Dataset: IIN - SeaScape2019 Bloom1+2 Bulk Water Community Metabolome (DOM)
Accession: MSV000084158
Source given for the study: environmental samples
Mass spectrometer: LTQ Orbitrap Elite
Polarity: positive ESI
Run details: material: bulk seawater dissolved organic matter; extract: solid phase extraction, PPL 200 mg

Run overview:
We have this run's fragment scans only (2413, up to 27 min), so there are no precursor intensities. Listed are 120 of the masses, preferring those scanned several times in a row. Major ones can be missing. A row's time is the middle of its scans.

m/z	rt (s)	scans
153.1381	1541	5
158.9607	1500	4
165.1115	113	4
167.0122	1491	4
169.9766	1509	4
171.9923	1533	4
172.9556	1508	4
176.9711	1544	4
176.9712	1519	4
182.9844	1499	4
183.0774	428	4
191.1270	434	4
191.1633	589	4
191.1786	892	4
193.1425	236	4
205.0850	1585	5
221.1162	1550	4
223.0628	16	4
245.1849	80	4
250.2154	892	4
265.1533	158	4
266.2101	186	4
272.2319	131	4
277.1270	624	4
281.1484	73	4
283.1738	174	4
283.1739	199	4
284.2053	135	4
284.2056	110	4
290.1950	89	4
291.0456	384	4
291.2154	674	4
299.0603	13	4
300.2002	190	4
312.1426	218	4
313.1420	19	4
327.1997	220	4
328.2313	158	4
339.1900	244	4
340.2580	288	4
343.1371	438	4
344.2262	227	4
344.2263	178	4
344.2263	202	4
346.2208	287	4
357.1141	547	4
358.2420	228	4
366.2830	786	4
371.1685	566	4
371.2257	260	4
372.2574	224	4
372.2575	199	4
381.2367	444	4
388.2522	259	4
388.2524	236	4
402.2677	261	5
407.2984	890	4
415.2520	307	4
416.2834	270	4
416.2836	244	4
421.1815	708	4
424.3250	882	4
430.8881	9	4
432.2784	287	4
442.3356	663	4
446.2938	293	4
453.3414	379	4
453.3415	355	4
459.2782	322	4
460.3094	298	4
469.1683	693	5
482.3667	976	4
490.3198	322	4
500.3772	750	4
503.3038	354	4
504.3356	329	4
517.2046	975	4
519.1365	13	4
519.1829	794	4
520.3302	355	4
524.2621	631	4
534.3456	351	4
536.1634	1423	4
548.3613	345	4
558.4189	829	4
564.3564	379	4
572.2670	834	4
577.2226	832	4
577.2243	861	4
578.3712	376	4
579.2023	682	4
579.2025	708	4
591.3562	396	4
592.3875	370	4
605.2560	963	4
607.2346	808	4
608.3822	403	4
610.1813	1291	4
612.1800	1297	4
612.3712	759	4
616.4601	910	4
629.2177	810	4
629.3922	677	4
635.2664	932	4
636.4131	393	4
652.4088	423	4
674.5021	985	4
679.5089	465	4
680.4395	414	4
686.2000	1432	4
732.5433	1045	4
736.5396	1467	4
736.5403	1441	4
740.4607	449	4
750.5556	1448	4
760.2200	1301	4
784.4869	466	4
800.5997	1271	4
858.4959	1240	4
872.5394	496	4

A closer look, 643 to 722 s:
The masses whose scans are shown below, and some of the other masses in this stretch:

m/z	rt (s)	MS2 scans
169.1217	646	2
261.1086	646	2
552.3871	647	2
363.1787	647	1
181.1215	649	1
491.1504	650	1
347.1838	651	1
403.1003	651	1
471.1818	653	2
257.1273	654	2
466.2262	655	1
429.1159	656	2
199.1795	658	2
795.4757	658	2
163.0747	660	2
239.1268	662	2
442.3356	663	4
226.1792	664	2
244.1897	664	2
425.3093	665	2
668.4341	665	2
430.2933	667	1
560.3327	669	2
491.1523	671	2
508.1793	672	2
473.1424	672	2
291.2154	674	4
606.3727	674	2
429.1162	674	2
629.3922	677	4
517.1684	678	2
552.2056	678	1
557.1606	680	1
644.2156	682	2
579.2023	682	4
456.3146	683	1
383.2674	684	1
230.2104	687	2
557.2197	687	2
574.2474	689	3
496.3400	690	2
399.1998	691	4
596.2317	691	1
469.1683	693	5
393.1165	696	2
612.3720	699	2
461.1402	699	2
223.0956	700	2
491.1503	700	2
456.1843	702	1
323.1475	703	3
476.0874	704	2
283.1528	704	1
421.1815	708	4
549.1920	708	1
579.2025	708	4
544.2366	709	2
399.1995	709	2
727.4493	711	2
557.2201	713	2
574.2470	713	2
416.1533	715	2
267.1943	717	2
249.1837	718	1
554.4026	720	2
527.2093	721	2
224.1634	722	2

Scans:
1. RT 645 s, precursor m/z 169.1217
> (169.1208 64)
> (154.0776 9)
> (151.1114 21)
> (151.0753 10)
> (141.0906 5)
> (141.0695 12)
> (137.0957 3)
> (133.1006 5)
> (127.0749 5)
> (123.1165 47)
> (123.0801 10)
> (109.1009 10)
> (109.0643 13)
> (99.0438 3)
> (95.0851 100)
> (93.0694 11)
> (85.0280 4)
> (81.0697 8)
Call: Ion formula C10H17O2+; adduct and structure open. (p = 1.00).
Peak formulas, by exact mass: 81.0697 C6H9+; 85.0280 C4H5O2+; 93.0694 C7H9+; 95.0851 C7H11+; 109.0643 C7H9O+; 109.1009 C8H13+; 123.0801 C8H11O+; 123.1165 C9H15+; 127.0749 C7H11O2+; 133.1006 C10H13+; 141.0906 C8H13O2+; 151.1114 C10H15O+; 169.1208 precursor

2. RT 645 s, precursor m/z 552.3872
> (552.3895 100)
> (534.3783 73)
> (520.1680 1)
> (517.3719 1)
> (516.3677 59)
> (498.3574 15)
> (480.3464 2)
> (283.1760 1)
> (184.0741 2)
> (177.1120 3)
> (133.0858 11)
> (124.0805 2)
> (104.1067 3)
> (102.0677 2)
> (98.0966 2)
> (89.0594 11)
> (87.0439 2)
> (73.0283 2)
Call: Ion formula C31H54NO7+; adduct and structure open. (p = 0.99).
Peak formulas, by exact mass: 498.3574 C31H48NO4+; 516.3677 C31H50NO5+; 534.3783 C31H52NO6+; 552.3895 precursor

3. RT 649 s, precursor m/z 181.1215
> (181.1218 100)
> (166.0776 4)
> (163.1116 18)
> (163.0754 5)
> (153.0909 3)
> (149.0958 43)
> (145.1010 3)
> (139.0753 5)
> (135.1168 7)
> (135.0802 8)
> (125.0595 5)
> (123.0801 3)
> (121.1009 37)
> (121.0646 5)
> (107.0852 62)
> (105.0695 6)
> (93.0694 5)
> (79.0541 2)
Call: Ion formula C11H17O2+; adduct and structure open. (p = 1.00).
Peak formulas, by exact mass: 93.0694 C7H9+; 105.0695 C8H9+; 107.0852 C8H11+; 121.0646 C8H9O+; 121.1009 C9H13+; 123.0801 C8H11O+; 125.0595 C7H9O2+; 135.0802 C9H11O+; 135.1168 C10H15+; 139.0753 C8H11O2+; 145.1010 C11H13+; 149.0958 C10H13O+; 153.0909 C9H13O2+; 163.1116 C11H15O+; 181.1218 precursor

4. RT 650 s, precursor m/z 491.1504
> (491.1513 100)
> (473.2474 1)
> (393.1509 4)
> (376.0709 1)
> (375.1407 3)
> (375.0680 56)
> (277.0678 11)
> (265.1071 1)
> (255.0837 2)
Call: Ion C22H28NaO11+, likely [M+Na]+ of C22H28O11; structure open. (p = 0.97).
Peak formulas, by exact mass: 277.0678 C12H14NaO6+; 375.0680 C16H16NaO9+; 375.1407 C18H24NaO7+; 393.1509 C18H26NaO8+; 491.1513 precursor

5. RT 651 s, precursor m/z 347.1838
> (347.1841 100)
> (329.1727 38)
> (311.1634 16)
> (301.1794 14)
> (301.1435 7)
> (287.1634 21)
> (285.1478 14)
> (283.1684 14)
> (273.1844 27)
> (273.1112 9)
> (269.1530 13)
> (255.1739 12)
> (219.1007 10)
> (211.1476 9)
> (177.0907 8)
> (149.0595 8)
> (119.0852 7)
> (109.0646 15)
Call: Ion formula C20H27O5+; adduct and structure open. (p = 0.99).
Peak formulas, by exact mass: 109.0646 C7H9O+; 119.0852 C9H11+; 149.0595 C9H9O2+; 177.0907 C11H13O2+; 211.1476 C16H19+; 219.1007 C13H15O3+; 255.1739 C18H23O+; 269.1530 C18H21O2+; 273.1112 C16H17O4+; 273.1844 C18H25O2+; 283.1684 C19H23O2+; 285.1478 C18H21O3+; 287.1634 C18H23O3+; 301.1435 C18H21O4+; 301.1794 C19H25O3+; 311.1634 C20H23O3+; 347.1841 precursor

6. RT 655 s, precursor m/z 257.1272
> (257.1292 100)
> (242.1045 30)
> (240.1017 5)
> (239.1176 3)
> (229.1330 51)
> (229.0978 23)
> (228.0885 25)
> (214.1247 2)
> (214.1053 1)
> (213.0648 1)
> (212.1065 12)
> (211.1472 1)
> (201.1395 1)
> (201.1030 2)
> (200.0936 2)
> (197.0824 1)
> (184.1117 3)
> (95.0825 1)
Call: Ion formula C15H17N2O2+; adduct and structure open. (p = 1.00).
Peak formulas, by exact mass: 184.1117 C13H14N+; 212.1065 C14H14NO+; 228.0885 C13H12N2O2+•; 229.1330 C14H17N2O+; 239.1176 C15H15N2O+; 240.1017 C15H14NO2+; 242.1045 C14H14N2O2+•; 257.1292 precursor

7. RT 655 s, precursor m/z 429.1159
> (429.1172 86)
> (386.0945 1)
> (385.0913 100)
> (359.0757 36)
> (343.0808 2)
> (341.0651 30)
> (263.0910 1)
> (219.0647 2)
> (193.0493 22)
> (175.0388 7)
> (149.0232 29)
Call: Ion formula C22H21O9+; adduct and structure open. (p = 0.99). Class: Carboxylic acids and derivatives.
Peak formulas, by exact mass: 149.0232 C8H5O3+; 175.0388 C10H7O3+; 193.0493 C10H9O4+; 341.0651 C18H13O7+; 359.0757 C18H15O8+; 385.0913 C20H17O8+; 429.1172 precursor

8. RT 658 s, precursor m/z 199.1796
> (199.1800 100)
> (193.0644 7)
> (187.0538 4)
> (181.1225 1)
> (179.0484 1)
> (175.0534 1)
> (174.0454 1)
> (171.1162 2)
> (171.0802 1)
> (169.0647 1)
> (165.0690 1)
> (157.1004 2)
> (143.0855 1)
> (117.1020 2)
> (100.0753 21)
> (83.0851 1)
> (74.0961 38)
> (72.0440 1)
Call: Ion C11H23N2O+, likely [M+H]+ of C11H22N2O; structure open. (p = 0.94). Class: Organic carbonic acids and derivatives.
Peak formulas, by exact mass: 74.0961 C4H12N+; 100.0753 C5H10NO+; 117.1020 C5H13N2O+; 199.1800 precursor
Structure candidates for C11H22N2O [M+H]+, most likely first: 0.46 3-cyclohexyl-1,1-diethylurea, CCN(CC)C(=O)NC1CCCCC1; 0.54 something else

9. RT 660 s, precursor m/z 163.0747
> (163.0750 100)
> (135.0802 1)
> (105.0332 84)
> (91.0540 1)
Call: Ion C10H11O2+, likely [M+H]+ of C10H10O2; structure open. (p = 0.92).
Peak formulas, by exact mass: 105.0332 C7H5O+; 163.0750 precursor
Structure candidates for C10H10O2 [M+H]+, most likely first: 0.28 6-(furan-2-yl)hex-5-yn-2-one, CC(=O)CCC#Cc1ccco1; 0.16 Allyl benzoate, C=CCOC(=O)c1ccccc1; 0.14 1-(7-methoxycyclohepta-1,3,4,6-tetraen-1-yl)ethanone, COC1=CC=C=CC=C1C(C)=O; 0.42 something else

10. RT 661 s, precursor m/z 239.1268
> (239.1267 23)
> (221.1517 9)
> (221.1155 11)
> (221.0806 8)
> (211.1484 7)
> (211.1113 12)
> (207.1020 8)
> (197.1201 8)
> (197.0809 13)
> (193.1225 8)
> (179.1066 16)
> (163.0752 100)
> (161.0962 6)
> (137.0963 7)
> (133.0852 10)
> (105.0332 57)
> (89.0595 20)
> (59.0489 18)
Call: Ion C13H19O4+, likely [M+H]+ of C13H18O4; structure open. (p = 0.92). Class: Benzene and substituted derivatives.
Peak formulas, by exact mass: 59.0489 C3H7O+; 89.0595 C4H9O2+; 105.0332 C7H5O+; 133.0852 C6H13O3+; 137.0963 C9H13O+; 161.0962 C11H13O+; 163.0752 C10H11O2+; 179.1066 C11H15O2+; 193.1225 C12H17O2+; 197.0809 C10H13O4+; 207.1020 C12H15O3+; 239.1267 precursor
Structure candidates for C13H18O4 [M+H]+, most likely first: 0.07 1-(2-hydroxypropoxy)propan-2-yl benzoate, CC(O)COCC(C)OC(=O)c1ccccc1; 0.04 1-(1-hydroxypropan-2-yloxy)propan-2-yl benzoate, CC(CO)OCC(C)OC(=O)c1ccccc1; 0.89 something else

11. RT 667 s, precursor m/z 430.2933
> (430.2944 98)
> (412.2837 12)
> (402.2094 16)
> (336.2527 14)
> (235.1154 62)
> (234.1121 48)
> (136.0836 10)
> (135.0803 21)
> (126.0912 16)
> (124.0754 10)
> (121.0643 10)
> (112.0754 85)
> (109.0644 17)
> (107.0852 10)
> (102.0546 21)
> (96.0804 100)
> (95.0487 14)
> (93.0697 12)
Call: Ion formula C26H40NO4+; adduct and structure open. (p = 1.00).
Peak formulas, by exact mass: 93.0697 C7H9+; 95.0487 C6H7O+; 96.0804 C6H10N+; 102.0546 C4H8NO2+; 107.0852 C8H11+; 109.0644 C7H9O+; 112.0754 C6H10NO+; 121.0643 C8H9O+; 124.0754 C7H10NO+; 126.0912 C7H12NO+; 135.0803 C9H11O+; 234.1121 C13H16NO3+; 336.2527 C20H34NO3+; 412.2837 C26H38NO3+; 430.2944 precursor

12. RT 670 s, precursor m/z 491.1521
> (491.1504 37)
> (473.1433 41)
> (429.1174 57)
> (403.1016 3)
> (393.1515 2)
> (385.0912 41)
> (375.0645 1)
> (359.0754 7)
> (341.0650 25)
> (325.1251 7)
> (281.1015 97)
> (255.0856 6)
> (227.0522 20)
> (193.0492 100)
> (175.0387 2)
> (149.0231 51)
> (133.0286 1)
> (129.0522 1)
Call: [M+H]+ of C24H26O11; a weak lead is O=C(OCCO)c1ccc(C(=O)OCCOC(=O)c2ccc(C(=O)OCCOCCO)cc2)cc1 or something close to it. (p = 0.52). Class: Carboxylic acids and derivatives.
Peak formulas, by exact mass: 149.0231 C8H5O3+; 193.0492 C10H9O4+; 255.0856 C12H15O6+; 281.1015 C14H17O6+; 341.0650 C18H13O7+; 359.0754 C18H15O8+; 385.0912 C20H17O8+; 429.1174 C22H21O9+; 473.1433 C24H25O10+; 491.1504 precursor
Structure candidates for C24H26O11 [M+H]+, most likely first: 0.24 O=C(OCCO)c1ccc(C(=O)OCCOC(=O)c2ccc(C(=O)OCCOCCO)cc2)cc1; 0.76 something else

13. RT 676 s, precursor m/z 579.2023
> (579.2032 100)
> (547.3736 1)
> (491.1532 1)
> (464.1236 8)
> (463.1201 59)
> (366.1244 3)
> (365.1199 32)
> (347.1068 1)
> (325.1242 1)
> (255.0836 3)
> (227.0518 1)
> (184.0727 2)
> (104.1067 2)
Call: Ion C26H36NaO13+, likely [M+Na]+ of C26H36O13; structure open. (p = 0.95).
Peak formulas, by exact mass: 255.0836 C10H16NaO6+; 365.1199 C16H22NaO8+; 463.1201 C20H24NaO11+; 579.2032 precursor

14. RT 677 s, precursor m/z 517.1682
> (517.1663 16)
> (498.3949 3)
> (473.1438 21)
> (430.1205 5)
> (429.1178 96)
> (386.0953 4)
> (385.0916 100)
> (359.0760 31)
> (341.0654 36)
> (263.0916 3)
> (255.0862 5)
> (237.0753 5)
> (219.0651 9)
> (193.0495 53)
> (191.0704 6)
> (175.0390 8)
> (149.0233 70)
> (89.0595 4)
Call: Ion formula C26H29O11+; adduct and structure open. (p = 0.95). Class: Carboxylic acids and derivatives.
Peak formulas, by exact mass: 89.0595 C4H9O2+; 149.0233 C8H5O3+; 175.0390 C10H7O3+; 191.0704 C11H11O3+; 193.0495 C10H9O4+; 219.0651 C12H11O4+; 237.0753 C12H13O5+; 255.0862 C12H15O6+; 341.0654 C18H13O7+; 359.0760 C18H15O8+; 385.0916 C20H17O8+; 429.1178 C22H21O9+; 473.1438 C24H25O10+; 517.1663 precursor

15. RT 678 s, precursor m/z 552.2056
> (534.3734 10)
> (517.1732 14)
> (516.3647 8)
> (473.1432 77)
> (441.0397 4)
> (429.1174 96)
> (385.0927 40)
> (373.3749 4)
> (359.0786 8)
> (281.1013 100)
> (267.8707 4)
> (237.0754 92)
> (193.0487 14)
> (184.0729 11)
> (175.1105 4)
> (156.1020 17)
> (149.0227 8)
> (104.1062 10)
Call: Ion C26H34NO12+, likely [M+NH4]+ of C26H30O12; structure open. (p = 0.99).
Peak formulas, by exact mass: 149.0227 C8H5O3+; 156.1020 C8H14NO2+; 175.1105 C12H15O+; 193.0487 C10H9O4+; 237.0754 C12H13O5+; 281.1013 C14H17O6+; 473.1432 C24H25O10+
Structure candidates for C26H30O12 [M+NH4]+, most likely first: 0.19 O=C(OCCOCCO)c1ccc(C(=O)OCCOC(=O)c2ccc(C(=O)OCCOCCO)cc2)cc1 (in silico); 0.81 something else

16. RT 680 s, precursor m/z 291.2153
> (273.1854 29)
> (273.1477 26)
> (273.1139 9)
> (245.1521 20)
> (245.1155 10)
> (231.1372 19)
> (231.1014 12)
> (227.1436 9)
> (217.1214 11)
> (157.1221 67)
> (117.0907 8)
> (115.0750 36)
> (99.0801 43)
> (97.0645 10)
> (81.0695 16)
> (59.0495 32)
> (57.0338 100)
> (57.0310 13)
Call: Ion formula C15H31O5+; adduct and structure open. (p = 0.95).
Peak formulas, by exact mass: 57.0338 C3H5O+; 59.0495 C3H7O+; 81.0695 C6H9+; 97.0645 C6H9O+; 99.0801 C6H11O+; 115.0750 C6H11O2+; 117.0907 C6H13O2+; 157.1221 C9H17O2+
Structure candidates for C15H30O5 [M+H]+, most likely first: 0.07 C=CCOCC(C)OCC(C)OCC(C)OCC(C)O; 0.06 CC=COCC(C)OCC(C)OCC(C)OCC(C)O; 0.05 2-[2-[2-(2-hydroxypropoxy)propoxy]propoxy]hex-5-en-3-ol, C=CCC(O)C(C)OCC(C)OCC(C)OCC(C)O; 0.82 something else

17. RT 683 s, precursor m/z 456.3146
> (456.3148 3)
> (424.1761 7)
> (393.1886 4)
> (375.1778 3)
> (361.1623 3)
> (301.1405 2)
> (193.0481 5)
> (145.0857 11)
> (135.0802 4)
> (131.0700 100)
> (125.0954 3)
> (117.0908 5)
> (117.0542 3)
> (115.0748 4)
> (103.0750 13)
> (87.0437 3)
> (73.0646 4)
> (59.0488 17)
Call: Ion C21H46NO9+, likely [M+NH4]+ of C21H42O9; structure open. (p = 0.94).
Peak formulas, by exact mass: 59.0488 C3H7O+; 73.0646 C4H9O+; 103.0750 C5H11O2+; 115.0748 C6H11O2+; 117.0908 C6H13O2+; 131.0700 C6H11O3+; 145.0857 C7H13O3+; 193.0481 C10H9O4+; 456.3148 precursor
Structure candidates for C21H42O9 [M+NH4]+, most likely first: 0.15 CC(O)COC(C)COC(C)COC(C)COC(C)COC(C)COC(C)C(=O)O (in silico); 0.05 CC(O)COC(C)COC(C)COC(C)COC(C)COC(C)COCCC(=O)O; 0.80 something else

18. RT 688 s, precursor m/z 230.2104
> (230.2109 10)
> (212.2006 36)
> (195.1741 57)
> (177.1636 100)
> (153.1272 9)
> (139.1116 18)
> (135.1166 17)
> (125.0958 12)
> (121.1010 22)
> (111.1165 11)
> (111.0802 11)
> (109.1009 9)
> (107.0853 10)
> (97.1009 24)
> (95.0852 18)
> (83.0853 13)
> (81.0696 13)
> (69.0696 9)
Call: Ion formula C13H28NO2+; adduct and structure open. (p = 0.99). Class: Fatty Acyls.
Peak formulas, by exact mass: 69.0696 C5H9+; 81.0696 C6H9+; 83.0853 C6H11+; 95.0852 C7H11+; 97.1009 C7H13+; 107.0853 C8H11+; 109.1009 C8H13+; 111.0802 C7H11O+; 111.1165 C8H15+; 121.1010 C9H13+; 125.0958 C8H13O+; 135.1166 C10H15+; 153.1272 C10H17O+; 177.1636 C13H21+; 195.1741 C13H23O+; 212.2006 C13H26NO+; 230.2109 precursor

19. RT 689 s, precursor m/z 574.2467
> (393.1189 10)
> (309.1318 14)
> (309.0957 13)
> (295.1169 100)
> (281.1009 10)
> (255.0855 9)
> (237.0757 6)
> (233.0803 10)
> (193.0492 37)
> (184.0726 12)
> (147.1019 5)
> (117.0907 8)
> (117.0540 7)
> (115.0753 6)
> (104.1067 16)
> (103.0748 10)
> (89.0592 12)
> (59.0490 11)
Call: Ion formula C26H40NO13+; adduct and structure open. (p = 0.91).
Peak formulas, by exact mass: 59.0490 C3H7O+; 89.0592 C4H9O2+; 103.0748 C5H11O2+; 115.0753 C6H11O2+; 117.0540 C5H9O3+; 117.0907 C6H13O2+; 147.1019 C7H15O3+; 193.0492 C10H9O4+; 233.0803 C13H13O4+; 237.0757 C12H13O5+; 255.0855 C12H15O6+; 281.1009 C14H17O6+; 295.1169 C15H19O6+; 309.0957 C15H17O7+; 309.1318 C16H21O6+

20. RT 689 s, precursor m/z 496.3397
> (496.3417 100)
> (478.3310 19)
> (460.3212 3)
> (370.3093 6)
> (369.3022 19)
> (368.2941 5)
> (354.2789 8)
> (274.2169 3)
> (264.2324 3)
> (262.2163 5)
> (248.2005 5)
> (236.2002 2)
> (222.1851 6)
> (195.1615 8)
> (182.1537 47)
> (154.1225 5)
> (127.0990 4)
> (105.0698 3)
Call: Ion formula C31H46NO4+; adduct and structure open. (p = 0.91).
Peak formulas, by exact mass: 105.0698 C8H9+; 154.1225 C9H16NO+; 182.1537 C11H20NO+; 222.1851 C14H24NO+; 236.2002 C15H26NO+; 248.2005 C16H26NO+; 262.2163 C17H28NO+; 264.2324 C17H30NO+; 354.2789 C24H36NO+; 368.2941 C25H38NO+; 369.3022 C25H39NO+•; 370.3093 C25H40NO+; 460.3212 C31H42NO2+; 478.3310 C31H44NO3+; 496.3417 precursor

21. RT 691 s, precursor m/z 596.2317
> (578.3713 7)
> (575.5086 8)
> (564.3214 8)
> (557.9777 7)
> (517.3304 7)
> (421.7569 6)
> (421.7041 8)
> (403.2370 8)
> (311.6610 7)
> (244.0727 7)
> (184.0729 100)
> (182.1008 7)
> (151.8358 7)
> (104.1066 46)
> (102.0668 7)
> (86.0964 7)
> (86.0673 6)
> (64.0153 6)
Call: Formula candidates: C28H38NO13+ 0.30. By mass alone: 104.1066 C5H14NO+, 86.0964 C5H12N+. Often a marker: 104.1066 (choline); isomers are possible.

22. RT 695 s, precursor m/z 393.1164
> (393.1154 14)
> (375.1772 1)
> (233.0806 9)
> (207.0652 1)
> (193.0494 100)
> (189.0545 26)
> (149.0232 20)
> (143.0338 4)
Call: Tentative composition C19H21O9+. (p = 0.61).
Peak formulas, by exact mass: 149.0232 C8H5O3+; 189.0545 C11H9O3+; 193.0494 C10H9O4+; 233.0806 C13H13O4+; 393.1154 precursor

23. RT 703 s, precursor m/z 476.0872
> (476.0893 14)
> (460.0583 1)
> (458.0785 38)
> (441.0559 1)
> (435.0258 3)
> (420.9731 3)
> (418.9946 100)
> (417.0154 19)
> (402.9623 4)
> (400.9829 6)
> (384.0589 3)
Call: Precursor loses H2O to 458.0785, C3H9N to 417.0154.

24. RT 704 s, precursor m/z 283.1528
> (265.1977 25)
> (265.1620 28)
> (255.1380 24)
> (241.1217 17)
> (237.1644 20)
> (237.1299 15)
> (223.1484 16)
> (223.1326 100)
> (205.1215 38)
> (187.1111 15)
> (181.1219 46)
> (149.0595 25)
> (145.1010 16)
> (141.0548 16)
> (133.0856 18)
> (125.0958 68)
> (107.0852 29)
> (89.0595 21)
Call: Ion C15H23O5+, likely [M+H]+ of C15H22O5; structure open. (p = 0.95).
Peak formulas, by exact mass: 89.0595 C4H9O2+; 107.0852 C8H11+; 125.0958 C8H13O+; 133.0856 C6H13O3+; 141.0548 C7H9O3+; 145.1010 C11H13+; 149.0595 C9H9O2+; 181.1219 C11H17O2+; 187.1111 C13H15O+; 205.1215 C13H17O2+; 223.1326 C13H19O3+

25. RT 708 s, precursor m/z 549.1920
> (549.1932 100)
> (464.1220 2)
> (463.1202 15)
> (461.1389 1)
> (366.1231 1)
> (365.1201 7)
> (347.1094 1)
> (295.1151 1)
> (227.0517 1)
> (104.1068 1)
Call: Ion C25H34NaO12+, likely [M+Na]+ of C25H34O12; structure open. (p = 0.98).
Peak formulas, by exact mass: 227.0517 C8H12NaO6+; 295.1151 C13H20NaO6+; 347.1094 C16H20NaO7+; 365.1201 C16H22NaO8+; 461.1389 C21H26NaO10+; 463.1202 C20H24NaO11+; 549.1932 precursor

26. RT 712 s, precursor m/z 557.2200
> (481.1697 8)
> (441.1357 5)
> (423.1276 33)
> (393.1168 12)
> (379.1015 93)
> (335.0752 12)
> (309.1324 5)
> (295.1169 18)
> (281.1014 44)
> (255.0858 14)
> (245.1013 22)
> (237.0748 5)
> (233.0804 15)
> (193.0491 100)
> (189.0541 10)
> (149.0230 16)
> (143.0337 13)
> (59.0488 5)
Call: Tentative composition C26H37O13+. (p = 0.67).
Peak formulas, by exact mass: 59.0488 C3H7O+; 143.0337 C6H7O4+; 149.0230 C8H5O3+; 189.0541 C11H9O3+; 193.0491 C10H9O4+; 233.0804 C13H13O4+; 237.0748 C12H13O5+; 245.1013 C11H17O6+; 255.0858 C12H15O6+; 281.1014 C14H17O6+; 295.1169 C15H19O6+; 309.1324 C16H21O6+; 335.0752 C16H15O8+; 379.1015 C18H19O9+; 393.1168 C19H21O9+; 423.1276 C20H23O10+; 481.1697 C23H29O11+

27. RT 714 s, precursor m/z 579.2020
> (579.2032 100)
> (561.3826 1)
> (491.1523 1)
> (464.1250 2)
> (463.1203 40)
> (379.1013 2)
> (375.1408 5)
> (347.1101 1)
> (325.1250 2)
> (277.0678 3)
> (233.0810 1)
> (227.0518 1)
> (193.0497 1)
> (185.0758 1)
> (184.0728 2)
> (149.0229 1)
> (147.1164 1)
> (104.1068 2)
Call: Ion C26H36NaO13+, likely [M+Na]+ of C26H36O13; structure open. (p = 0.96).
Peak formulas, by exact mass: 277.0678 C12H14NaO6+; 325.1250 C14H22NaO7+; 375.1408 C18H24NaO7+; 379.1013 C18H19O9+; 463.1203 C20H24NaO11+; 579.2032 precursor

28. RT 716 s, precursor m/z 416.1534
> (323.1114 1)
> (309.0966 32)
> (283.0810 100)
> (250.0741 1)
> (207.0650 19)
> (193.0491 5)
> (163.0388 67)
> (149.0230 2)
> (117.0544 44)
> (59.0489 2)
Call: Ion C18H26NO10+, likely [M+NH4]+ of C18H22O10; structure open. (p = 0.99).
Peak formulas, by exact mass: 117.0544 C5H9O3+; 163.0388 C9H7O3+; 193.0491 C10H9O4+; 207.0650 C11H11O4+; 283.0810 C13H15O7+; 309.0966 C15H17O7+

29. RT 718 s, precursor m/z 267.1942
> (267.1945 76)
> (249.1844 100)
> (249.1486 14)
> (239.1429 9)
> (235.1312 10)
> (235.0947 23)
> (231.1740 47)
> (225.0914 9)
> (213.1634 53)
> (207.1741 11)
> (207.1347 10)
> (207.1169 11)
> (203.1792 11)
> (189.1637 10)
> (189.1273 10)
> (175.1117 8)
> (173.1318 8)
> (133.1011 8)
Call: Ion formula C16H27O3+; adduct and structure open. (p = 1.00).
Peak formulas, by exact mass: 133.1011 C10H13+; 173.1318 C13H17+; 189.1273 C13H17O+; 189.1637 C14H21+; 203.1792 C15H23+; 207.1741 C14H23O+; 213.1634 C16H21+; 231.1740 C16H23O+; 249.1844 C16H25O2+; 267.1945 precursor

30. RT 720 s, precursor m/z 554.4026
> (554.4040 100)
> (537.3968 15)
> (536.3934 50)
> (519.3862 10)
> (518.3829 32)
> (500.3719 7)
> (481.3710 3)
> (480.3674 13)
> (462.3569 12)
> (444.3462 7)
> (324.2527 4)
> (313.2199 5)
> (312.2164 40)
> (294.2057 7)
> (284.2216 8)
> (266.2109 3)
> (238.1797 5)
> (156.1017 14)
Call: Ion C31H56NO7+, likely [M+H]+ of C31H55NO7; structure open. (p = 0.75).
Peak formulas, by exact mass: 156.1017 C8H14NO2+; 238.1797 C14H24NO2+; 266.2109 C16H28NO2+; 284.2216 C16H30NO3+; 294.2057 C17H28NO3+; 312.2164 C17H30NO4+; 324.2527 C19H34NO3+; 444.3462 C28H46NO3+; 462.3569 C28H48NO4+; 480.3674 C28H50NO5+; 500.3719 C31H50NO4+; 518.3829 C31H52NO5+; 536.3934 C31H54NO6+; 554.4040 precursor

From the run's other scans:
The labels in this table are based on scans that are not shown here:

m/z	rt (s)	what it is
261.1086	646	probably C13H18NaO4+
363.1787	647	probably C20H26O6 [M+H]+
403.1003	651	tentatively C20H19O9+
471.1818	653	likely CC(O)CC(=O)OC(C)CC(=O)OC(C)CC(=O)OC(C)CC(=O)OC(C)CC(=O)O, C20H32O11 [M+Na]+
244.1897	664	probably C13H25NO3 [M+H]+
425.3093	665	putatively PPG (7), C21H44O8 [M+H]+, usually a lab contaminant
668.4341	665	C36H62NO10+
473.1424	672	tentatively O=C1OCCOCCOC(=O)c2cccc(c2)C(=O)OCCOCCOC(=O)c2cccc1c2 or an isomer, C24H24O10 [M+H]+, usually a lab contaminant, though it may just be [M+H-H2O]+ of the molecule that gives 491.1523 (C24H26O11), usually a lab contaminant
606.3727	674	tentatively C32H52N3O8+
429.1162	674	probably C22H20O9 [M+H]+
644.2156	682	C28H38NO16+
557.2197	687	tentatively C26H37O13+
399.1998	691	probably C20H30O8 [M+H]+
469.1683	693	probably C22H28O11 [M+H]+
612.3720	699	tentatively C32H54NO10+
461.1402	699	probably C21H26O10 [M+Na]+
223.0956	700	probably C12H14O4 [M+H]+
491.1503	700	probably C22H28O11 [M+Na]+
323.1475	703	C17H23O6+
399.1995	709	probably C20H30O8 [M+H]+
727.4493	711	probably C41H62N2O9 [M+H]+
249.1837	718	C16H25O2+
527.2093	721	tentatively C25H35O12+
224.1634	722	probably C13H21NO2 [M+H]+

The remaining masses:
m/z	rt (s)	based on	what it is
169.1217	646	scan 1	C10H17O2+
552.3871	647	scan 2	C31H54NO7+
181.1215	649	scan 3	C11H17O2+
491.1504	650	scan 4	probably C22H28O11 [M+Na]+
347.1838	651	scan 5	C20H27O5+
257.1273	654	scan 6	C15H17N2O2+
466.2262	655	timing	probably [M+NH4]+ of the molecule that gives 471.1818 (C20H32O11)
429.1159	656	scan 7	C22H21O9+
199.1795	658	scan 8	probably C11H22N2O [M+H]+
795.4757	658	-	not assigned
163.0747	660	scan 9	probably C10H10O2 [M+H]+
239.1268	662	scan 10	probably C13H18O4 [M+H]+
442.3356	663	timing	probably [M+NH4]+ of the molecule that gives 425.3093 (putatively PPG (7)), usually a lab contaminant
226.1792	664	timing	probably [M+H-H2O]+ of the molecule that gives 244.1897 (C13H25NO3)
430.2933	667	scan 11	C26H40NO4+
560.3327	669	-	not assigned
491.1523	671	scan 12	tentatively O=C(OCCO)c1ccc(C(=O)OCCOC(=O)c2ccc(C(=O)OCCOCCO)cc2)cc1 or an isomer, C24H26O11 [M+H]+, usually a lab contaminant
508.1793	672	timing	probably [M+NH4]+ of the molecule that gives 491.1523 (C24H26O11), usually a lab contaminant
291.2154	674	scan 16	C15H31O5+
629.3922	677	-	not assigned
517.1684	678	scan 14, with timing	probably [M+H-H2O]+ of the molecule that gives 552.2056 (C26H30O12)
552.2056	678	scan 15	probably C26H30O12 [M+NH4]+
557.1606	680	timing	probably [M+Na]+ of the molecule that gives 552.2056 (C26H30O12)
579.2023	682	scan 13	probably C26H36O13 [M+Na]+
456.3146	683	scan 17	probably C21H42O9 [M+NH4]+
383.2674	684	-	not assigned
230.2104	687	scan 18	C13H28NO2+
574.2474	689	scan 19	C26H40NO13+
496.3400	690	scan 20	C31H46NO4+
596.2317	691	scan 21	not assigned
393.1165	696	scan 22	tentatively C19H21O9+
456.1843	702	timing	probably [M+NH4]+ of the molecule that gives 461.1402 (C21H26O10)
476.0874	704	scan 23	not assigned
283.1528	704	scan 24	probably C15H22O5 [M+H]+
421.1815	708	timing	probably [M+Na]+ of the molecule that gives 399.1995 (C20H30O8)
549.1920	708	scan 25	probably C25H34O12 [M+Na]+
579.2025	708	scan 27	probably C26H36O13 [M+Na]+
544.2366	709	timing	probably [M+NH4]+ of the molecule that gives 549.1920 (C25H34O12)
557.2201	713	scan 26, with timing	probably [M+H]+ of the molecule that gives 579.2025 (C26H36O13)
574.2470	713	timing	probably [M+NH4]+ of the molecule that gives 579.2025 (C26H36O13)
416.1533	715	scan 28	probably C18H22O10 [M+NH4]+
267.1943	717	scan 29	C16H27O3+
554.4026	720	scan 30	probably C31H55NO7 [M+H]+

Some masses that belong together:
- At 653 s, 2 masses probably come from one molecule, likely CC(O)CC(=O)OC(C)CC(=O)OC(C)CC(=O)OC(C)CC(=O)OC(C)CC(=O)O (C20H32O11): 471.1818 [M+Na]+ and 466.2262 [M+NH4]+.
- At 664 s, 2 masses probably come from one molecule, C13H25NO3: 244.1897 [M+H]+ and 226.1792 [M+H-H2O]+.
- At 665 s, 2 masses probably come from one molecule, putatively PPG (7) (C21H44O8), usually a lab contaminant: 425.3093 [M+H]+ and 442.3356 [M+NH4]+.
- At 671 s, 2 masses probably come from one molecule, tentatively O=C(OCCO)c1ccc(C(=O)OCCOC(=O)c2ccc(C(=O)OCCOCCO)cc2)cc1 or an isomer (C24H26O11), usually a lab contaminant: 491.1523 [M+H]+ and 508.1793 [M+NH4]+.
- At 678 s, 3 masses probably come from one molecule, C26H30O12: 552.2056 [M+NH4]+, 557.1606 [M+Na]+ and 517.1684 [M+H-H2O]+.
- At 699 s, 2 masses probably come from one molecule, C21H26O10: 461.1402 [M+Na]+ and 456.1843 [M+NH4]+.
- At 708 s, 2 masses probably come from one molecule, C25H34O12: 549.1920 [M+Na]+ and 544.2366 [M+NH4]+.
- At 708 s, 3 masses probably come from one molecule, C26H36O13: 579.2025 [M+Na]+, 557.2201 [M+H]+ and 574.2470 [M+NH4]+.
- At 709 s, 2 masses probably come from one molecule, C20H30O8: 399.1995 [M+H]+ and 421.1815 [M+Na]+.